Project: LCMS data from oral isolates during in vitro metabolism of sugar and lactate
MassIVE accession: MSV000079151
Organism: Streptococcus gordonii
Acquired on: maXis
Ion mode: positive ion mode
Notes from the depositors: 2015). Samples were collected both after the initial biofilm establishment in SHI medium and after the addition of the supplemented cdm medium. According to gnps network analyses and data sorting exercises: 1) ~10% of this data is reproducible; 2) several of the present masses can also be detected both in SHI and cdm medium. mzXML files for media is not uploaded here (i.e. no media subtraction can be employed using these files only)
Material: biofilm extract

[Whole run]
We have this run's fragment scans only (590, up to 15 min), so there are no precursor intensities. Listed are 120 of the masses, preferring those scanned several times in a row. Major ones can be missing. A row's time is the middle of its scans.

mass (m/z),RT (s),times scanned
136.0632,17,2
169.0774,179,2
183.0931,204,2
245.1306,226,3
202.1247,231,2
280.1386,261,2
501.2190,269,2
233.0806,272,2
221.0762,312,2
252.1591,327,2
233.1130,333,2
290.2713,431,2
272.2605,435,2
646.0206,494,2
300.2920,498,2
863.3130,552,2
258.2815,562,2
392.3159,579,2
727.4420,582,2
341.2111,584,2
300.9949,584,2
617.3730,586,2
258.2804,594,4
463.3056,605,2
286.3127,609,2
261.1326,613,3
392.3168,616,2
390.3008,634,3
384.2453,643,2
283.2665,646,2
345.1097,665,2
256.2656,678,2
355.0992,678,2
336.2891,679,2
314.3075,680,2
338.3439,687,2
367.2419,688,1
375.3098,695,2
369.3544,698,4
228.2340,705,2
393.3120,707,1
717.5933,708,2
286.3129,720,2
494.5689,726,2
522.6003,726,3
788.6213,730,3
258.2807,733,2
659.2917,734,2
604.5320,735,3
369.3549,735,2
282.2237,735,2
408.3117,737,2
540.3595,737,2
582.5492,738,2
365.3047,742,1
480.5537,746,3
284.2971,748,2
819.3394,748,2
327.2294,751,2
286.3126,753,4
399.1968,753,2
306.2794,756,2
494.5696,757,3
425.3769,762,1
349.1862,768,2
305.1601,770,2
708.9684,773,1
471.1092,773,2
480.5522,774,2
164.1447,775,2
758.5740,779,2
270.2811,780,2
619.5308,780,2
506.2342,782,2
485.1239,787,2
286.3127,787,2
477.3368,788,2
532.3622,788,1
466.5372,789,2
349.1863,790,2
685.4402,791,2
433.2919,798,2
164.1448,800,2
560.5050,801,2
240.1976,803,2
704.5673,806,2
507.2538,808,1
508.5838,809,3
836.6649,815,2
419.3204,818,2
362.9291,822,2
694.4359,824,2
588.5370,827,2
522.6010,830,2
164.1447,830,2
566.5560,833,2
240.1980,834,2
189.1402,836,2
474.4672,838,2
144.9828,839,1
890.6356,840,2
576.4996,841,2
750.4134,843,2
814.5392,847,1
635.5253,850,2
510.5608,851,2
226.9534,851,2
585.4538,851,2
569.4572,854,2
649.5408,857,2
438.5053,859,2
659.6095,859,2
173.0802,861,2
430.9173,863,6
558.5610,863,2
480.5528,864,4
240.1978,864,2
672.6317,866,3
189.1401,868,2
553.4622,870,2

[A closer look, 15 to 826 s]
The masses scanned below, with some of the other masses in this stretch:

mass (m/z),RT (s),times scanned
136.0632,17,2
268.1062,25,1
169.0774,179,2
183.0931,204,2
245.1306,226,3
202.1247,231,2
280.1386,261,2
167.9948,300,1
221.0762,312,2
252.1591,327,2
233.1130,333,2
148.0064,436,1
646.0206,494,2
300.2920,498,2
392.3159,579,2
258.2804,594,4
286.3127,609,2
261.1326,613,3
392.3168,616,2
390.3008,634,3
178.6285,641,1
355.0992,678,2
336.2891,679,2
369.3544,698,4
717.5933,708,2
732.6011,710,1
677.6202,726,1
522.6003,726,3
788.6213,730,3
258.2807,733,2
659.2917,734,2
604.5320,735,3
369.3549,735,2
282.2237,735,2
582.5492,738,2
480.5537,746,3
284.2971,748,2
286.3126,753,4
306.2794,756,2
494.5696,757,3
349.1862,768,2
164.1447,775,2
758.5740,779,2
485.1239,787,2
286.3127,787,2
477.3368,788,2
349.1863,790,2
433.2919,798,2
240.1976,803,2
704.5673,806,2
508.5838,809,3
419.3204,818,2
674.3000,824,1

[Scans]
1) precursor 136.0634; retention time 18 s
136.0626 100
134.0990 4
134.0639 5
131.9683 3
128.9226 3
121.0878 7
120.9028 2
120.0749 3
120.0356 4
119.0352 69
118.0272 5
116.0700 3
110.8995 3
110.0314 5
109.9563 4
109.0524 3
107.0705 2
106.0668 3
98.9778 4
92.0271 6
The ion is C5H6N5+. Estimated probability 0.98. Class: Imidazopyrimidines. A better scan would help confirm this.
Fragment ions: 136.0626 C5H6N5+ (precursor); 119.0352 C5H3N4+; 109.0524 C4H5N4+

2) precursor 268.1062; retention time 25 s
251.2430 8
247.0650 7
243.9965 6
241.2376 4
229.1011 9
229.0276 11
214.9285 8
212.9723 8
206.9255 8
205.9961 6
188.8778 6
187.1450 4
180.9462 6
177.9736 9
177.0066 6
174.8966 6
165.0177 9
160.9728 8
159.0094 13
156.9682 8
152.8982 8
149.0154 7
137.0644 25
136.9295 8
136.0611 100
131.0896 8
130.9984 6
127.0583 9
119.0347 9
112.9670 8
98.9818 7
Tentatively Adenosine, Nc1ncnc2c1ncn2C1OC(CO)C(O)C1O or a related isomer (C10H13N5O4, [M+H]+). Estimated probability 0.52.
Fragment ions: 136.0611 C5H6N5+
Possible structures for C10H13N5O4 [M+H]+ (probability): Adenosine, Nc1ncnc2c1ncn2C1OC(CO)C(O)C1O (0.21); something else (0.79)

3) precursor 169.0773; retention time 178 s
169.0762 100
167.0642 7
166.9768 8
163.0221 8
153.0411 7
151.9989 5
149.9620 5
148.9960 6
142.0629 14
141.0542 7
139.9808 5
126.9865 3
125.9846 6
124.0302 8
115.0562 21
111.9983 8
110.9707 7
The ion is C11H9N2+. A better scan would help confirm this.

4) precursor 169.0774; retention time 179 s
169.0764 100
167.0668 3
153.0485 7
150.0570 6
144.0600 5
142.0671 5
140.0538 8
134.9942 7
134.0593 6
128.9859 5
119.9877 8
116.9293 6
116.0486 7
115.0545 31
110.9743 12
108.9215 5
Likely formula C11H8N2 ([M+H]+, ion C11H9N2+).

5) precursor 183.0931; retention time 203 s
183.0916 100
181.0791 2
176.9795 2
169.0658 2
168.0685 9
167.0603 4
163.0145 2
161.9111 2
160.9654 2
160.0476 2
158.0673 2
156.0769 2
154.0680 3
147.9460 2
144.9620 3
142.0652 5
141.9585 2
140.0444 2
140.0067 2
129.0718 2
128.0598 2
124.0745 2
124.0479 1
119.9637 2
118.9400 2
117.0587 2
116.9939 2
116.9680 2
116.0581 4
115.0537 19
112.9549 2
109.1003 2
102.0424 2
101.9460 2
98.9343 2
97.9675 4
Tentatively Harman, Cc1nccc2c1[nH]c1ccccc12 (C12H10N2, [M+H]+). Estimated probability 0.56.
Fragment ions: 183.0916 C12H11N2+ (precursor); 167.0603 C11H7N2+; 142.0652 C10H8N+; 115.0537 C9H7+
Possible structures for C12H10N2 [M+H]+ (probability): Harman, Cc1nccc2c1[nH]c1ccccc12 (0.56); Marinoquinoline J, Cn1cc2nccc-2c2ccccc21 (0.07); 2-methyl-1H-pyrrolo[2,3-f]quinoline, Cc1cc2ccc3ncccc3c2[nH]1 (0.06); Marinoquinoline A, Cc1nc2ccccc2c2cc[nH]c12 (0.05); 3-methyl-9H-pyrido[3,4-b]indole, Cc1cc2c(cn1)[nH]c1ccccc12 (0.03); something else (0.23)

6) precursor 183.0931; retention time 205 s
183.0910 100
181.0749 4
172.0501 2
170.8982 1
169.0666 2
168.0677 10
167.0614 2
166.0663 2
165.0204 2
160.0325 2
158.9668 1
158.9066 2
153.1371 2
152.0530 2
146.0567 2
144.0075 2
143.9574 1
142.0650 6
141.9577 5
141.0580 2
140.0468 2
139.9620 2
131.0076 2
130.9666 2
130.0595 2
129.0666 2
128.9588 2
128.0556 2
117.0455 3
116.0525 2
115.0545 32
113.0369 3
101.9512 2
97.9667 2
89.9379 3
Tentatively Harman, Cc1nccc2c1[nH]c1ccccc12 (C12H10N2, [M+H]+). Estimated probability 0.56.
Fragment ions: 183.0910 C12H11N2+ (precursor); 167.0614 C11H7N2+; 166.0663 C12H8N+; 142.0650 C10H8N+; 117.0455 C7H5N2+; 115.0545 C9H7+; 113.0369 C9H5+
Possible structures for C12H10N2 [M+H]+ (probability): Harman, Cc1nccc2c1[nH]c1ccccc12 (0.56); Marinoquinoline A, Cc1nc2ccccc2c2cc[nH]c12 (0.07); 1-methyl-5H-pyrido[4,3-b]indole, Cc1nccc2[nH]c3ccccc3c12 (0.04); Cc1[nH]ccc2c3ccccc3nc1-2 (in silico) (0.03); something else (0.30)

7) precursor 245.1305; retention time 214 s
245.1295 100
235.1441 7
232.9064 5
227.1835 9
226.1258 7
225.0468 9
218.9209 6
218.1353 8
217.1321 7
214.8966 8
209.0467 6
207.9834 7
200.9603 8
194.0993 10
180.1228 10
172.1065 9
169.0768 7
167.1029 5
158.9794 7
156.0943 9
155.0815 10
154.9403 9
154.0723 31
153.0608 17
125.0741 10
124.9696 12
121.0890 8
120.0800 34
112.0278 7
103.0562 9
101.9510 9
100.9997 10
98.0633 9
Ion formula probably C14H17N2O2+.

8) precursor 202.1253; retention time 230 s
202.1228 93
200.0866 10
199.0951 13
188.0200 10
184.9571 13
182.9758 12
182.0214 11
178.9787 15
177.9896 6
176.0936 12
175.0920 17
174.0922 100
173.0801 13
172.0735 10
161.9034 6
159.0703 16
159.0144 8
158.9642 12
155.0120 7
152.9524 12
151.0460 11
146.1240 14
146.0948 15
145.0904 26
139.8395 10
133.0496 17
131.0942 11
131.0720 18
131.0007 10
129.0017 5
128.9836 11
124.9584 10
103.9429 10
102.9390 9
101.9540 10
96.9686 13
The ion is C13H16NO+. A better scan would help confirm this. Much of the strong signal is not assigned to this ion.

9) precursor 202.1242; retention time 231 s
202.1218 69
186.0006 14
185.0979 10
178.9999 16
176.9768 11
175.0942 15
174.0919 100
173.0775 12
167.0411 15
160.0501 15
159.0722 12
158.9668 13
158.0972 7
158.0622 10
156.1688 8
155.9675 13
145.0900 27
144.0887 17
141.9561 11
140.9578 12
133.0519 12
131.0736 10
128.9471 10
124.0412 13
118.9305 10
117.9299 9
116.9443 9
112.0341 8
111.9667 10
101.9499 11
Ion formula probably C13H16NO+.

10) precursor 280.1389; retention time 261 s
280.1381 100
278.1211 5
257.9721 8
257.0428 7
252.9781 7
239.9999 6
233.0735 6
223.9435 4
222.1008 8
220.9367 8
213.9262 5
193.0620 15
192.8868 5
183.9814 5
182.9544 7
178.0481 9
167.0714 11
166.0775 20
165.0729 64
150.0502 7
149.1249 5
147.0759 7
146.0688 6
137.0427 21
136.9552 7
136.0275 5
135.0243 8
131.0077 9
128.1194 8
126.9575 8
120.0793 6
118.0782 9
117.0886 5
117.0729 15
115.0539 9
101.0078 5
[M+H]+ of C15H21NO2S, probably 2-Methyl-4'-(methylthio)-2-morpholinopropiophenone, CSc1ccc(C(=O)C(C)(C)N2CCOCC2)cc1. Estimated probability 0.83.
Fragment ions: 280.1381 C15H22NO2S+ (precursor); 165.0729 C10H13S+; 137.0427 C8H9S+; 120.0793 C8H10N+; 117.0729 C6H13S+; 115.0539 C9H7+
Possible structures for C15H21NO2S [M+H]+ (probability): 2-Methyl-4'-(methylthio)-2-morpholinopropiophenone, CSc1ccc(C(=O)C(C)(C)N2CCOCC2)cc1 (0.83); something else (0.17)

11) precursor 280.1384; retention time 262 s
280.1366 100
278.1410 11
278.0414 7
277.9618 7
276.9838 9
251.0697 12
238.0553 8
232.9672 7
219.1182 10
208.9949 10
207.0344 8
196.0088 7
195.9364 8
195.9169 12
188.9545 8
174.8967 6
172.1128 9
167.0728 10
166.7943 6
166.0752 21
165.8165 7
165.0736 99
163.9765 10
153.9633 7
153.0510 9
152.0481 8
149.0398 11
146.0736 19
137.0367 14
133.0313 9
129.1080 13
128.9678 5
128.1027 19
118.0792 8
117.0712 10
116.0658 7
[M+H]+ of C15H21NO2S, probably 2-Methyl-4'-(methylthio)-2-morpholinopropiophenone, CSc1ccc(C(=O)C(C)(C)N2CCOCC2)cc1. Estimated probability 0.83.
Fragment ions: 280.1366 C15H22NO2S+ (precursor); 219.1182 C14H19S+; 172.1128 C12H14N+; 165.0736 C10H13S+; 152.0481 C11H6N+; 133.0313 C5H9O2S+
Possible structures for C15H21NO2S [M+H]+ (probability): 2-Methyl-4'-(methylthio)-2-morpholinopropiophenone, CSc1ccc(C(=O)C(C)(C)N2CCOCC2)cc1 (0.83); something else (0.17)

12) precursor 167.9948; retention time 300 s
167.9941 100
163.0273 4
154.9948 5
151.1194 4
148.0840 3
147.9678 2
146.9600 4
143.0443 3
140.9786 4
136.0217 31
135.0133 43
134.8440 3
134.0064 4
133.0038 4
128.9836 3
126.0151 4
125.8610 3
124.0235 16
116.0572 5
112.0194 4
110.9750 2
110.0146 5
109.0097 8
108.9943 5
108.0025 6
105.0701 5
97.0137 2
[M+H]+ of C7H5NS2, probably 2-Mercaptobenzothiazole, Sc1nc2ccccc2s1. Estimated probability 0.81. Class: Benzothiazoles. A better scan would help confirm this.
Fragment ions: 167.9941 C7H6NS2+ (precursor); 136.0217 C7H6NS+; 134.0064 C7H4NS+; 128.9836 C5H5S2+; 109.0097 C6H5S+
Possible structures for C7H5NS2 [M+H]+ (probability): 2-Mercaptobenzothiazole, Sc1nc2ccccc2s1 (0.81); something else (0.19)

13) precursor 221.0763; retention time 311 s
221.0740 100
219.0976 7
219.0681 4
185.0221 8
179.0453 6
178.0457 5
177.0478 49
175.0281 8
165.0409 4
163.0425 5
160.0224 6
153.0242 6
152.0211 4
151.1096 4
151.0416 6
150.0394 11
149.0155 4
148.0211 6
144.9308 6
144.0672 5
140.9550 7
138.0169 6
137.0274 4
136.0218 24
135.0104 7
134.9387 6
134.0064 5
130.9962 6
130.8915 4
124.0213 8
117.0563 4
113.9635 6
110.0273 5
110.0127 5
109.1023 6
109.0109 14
Tentatively 2-(4-Morpholinyl)benzothiazole, c1ccc2sc(N3CCOCC3)nc2c1 (C11H12N2OS, [M+H]+). Estimated probability 0.63. Class: Benzothiazoles.
Fragment ions: 177.0478 C9H9N2S+; 160.0224 C9H6NS+; 149.0155 C7H5N2S+; 148.0211 C8H6NS+; 136.0218 C7H6NS+; 134.0064 C7H4NS+; 124.0213 C6H6NS+; 109.0109 C6H5S+
Possible structures for C11H12N2OS [M+H]+ (probability): 2-(4-Morpholinyl)benzothiazole, c1ccc2sc(N3CCOCC3)nc2c1 (0.63); something else (0.37)

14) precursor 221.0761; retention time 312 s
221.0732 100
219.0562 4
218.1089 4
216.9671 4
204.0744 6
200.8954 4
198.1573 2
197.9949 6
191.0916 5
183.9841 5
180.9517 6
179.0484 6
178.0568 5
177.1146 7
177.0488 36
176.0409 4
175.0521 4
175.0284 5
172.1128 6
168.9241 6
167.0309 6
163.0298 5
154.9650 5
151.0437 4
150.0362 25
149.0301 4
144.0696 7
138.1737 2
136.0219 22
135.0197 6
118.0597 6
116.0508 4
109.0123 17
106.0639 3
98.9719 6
[M+H]+ of C11H12N2OS, probably 2-(4-Morpholinyl)benzothiazole, c1ccc2sc(N3CCOCC3)nc2c1. Estimated probability 0.80.
Fragment ions: 221.0732 C11H13N2OS+ (precursor); 177.0488 C9H9N2S+; 150.0362 C8H8NS+; 136.0219 C7H6NS+; 109.0123 C6H5S+; 106.0639 C7H8N+
Possible structures for C11H12N2OS [M+H]+ (probability): 2-(4-Morpholinyl)benzothiazole, c1ccc2sc(N3CCOCC3)nc2c1 (0.80); something else (0.20)

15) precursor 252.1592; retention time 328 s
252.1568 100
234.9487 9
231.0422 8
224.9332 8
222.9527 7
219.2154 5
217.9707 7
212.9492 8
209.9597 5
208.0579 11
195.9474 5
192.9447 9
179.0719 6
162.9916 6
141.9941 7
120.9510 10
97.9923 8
The ion is C12H23NNaO3+. This ion alone may not settle the call.

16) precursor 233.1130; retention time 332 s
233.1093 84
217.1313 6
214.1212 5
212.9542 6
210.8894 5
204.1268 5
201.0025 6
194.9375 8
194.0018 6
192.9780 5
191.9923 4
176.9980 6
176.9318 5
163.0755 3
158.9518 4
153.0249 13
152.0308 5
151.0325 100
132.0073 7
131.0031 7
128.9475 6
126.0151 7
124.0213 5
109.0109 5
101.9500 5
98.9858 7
Likely formula C13H16N2S ([M+H]+, ion C13H17N2S+). Estimated probability 0.81.
Fragment ions: 233.1093 C13H17N2S+ (precursor); 151.0325 C7H7N2S+; 124.0213 C6H6NS+; 109.0109 C6H5S+
Possible structures for C13H16N2S [M+H]+ (probability): N-Cyclohexyl-1,3-benzothiazol-2-amine, c1ccc2sc(NC3CCCCC3)nc2c1 (0.43); something else (0.57)

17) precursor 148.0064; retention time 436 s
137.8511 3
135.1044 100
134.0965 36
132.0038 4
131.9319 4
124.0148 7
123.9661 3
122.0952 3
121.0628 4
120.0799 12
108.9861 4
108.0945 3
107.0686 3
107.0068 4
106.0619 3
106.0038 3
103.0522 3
Ion formula probably C2H7NNaO3S+. Much of the strong signal is not assigned to this ion.

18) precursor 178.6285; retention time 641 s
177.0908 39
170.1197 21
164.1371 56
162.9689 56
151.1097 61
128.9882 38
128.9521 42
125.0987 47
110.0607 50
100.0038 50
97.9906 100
No confident formula. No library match.

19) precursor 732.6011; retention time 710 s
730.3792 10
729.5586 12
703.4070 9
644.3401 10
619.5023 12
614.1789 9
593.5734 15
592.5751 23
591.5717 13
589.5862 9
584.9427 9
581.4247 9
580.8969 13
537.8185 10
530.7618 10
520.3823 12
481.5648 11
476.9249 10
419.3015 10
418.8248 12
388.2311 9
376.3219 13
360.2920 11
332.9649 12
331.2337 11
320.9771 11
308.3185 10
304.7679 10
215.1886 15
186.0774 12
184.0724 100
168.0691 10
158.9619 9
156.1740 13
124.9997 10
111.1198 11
Precursor loses C2H8NO4P to 591.5717. By mass alone: 156.1740 C10H22N+. No confident formula. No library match.

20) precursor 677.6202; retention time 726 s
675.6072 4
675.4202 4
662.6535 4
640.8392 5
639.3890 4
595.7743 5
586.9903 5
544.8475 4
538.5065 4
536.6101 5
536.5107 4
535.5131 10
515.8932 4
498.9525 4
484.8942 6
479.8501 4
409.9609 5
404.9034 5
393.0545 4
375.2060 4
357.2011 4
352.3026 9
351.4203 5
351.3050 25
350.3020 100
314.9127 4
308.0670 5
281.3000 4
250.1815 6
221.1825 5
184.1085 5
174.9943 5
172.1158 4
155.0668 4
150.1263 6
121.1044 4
Formula candidates: C42H81N2O4+ 0.08. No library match.

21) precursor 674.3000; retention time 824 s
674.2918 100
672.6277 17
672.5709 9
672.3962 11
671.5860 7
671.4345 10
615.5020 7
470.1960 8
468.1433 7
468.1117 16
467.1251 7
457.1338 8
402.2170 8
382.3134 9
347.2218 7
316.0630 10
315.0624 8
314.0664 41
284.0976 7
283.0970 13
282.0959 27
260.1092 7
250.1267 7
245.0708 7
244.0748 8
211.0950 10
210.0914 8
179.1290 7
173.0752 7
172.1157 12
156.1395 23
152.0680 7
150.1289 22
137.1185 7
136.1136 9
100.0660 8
By mass alone: 156.1395 C9H18NO+, 150.1289 C10H16N+, 136.1136 C9H14N+. No confident formula. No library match.

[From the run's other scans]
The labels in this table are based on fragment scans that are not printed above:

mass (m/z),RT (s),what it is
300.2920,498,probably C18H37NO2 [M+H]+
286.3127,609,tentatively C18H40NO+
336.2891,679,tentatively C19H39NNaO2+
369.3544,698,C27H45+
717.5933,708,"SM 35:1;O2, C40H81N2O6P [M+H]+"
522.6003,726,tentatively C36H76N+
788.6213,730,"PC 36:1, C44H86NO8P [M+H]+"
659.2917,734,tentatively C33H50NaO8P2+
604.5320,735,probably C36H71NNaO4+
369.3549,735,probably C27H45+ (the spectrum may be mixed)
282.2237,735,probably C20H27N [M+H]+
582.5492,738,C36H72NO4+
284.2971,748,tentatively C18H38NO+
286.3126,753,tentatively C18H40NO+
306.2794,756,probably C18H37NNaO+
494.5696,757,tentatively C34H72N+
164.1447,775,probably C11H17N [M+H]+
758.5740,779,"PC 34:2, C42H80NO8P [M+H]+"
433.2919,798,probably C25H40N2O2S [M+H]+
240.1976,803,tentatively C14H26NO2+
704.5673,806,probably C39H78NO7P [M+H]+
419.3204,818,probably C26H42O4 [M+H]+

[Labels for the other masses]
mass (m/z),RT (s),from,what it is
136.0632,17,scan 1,probably C5H6N5+
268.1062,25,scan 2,"tentatively Adenosine or an isomer, C10H13N5O4 [M+H]+"
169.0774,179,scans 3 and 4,probably C11H8N2 [M+H]+
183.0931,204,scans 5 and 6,"tentatively Harman, C12H10N2 [M+H]+"
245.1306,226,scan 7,tentatively C14H17N2O2+
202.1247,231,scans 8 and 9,probably C13H16NO+ (the spectrum may be mixed)
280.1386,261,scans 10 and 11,"likely 2-Methyl-4'-(methylthio)-2-morpholinopropiophenone, C15H21NO2S [M+H]+, usually a lab contaminant"
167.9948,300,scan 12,"likely 2-Mercaptobenzothiazole, C7H5NS2 [M+H]+, usually a lab contaminant"
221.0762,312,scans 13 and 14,"likely 2-(4-Morpholinyl)benzothiazole, C11H12N2OS [M+H]+, usually a lab contaminant"
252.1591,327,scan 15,probably C12H23NNaO3+
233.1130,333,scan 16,probably C13H16N2S [M+H]+
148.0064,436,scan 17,tentatively C2H7NNaO3S+ (the spectrum may be mixed)
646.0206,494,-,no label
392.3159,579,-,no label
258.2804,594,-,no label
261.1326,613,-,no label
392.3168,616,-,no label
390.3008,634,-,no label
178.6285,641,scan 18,no label
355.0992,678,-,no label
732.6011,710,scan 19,no label
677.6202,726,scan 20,no label
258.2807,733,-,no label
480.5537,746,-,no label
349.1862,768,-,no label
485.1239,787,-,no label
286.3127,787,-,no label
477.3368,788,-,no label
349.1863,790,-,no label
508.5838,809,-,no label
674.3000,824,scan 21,no label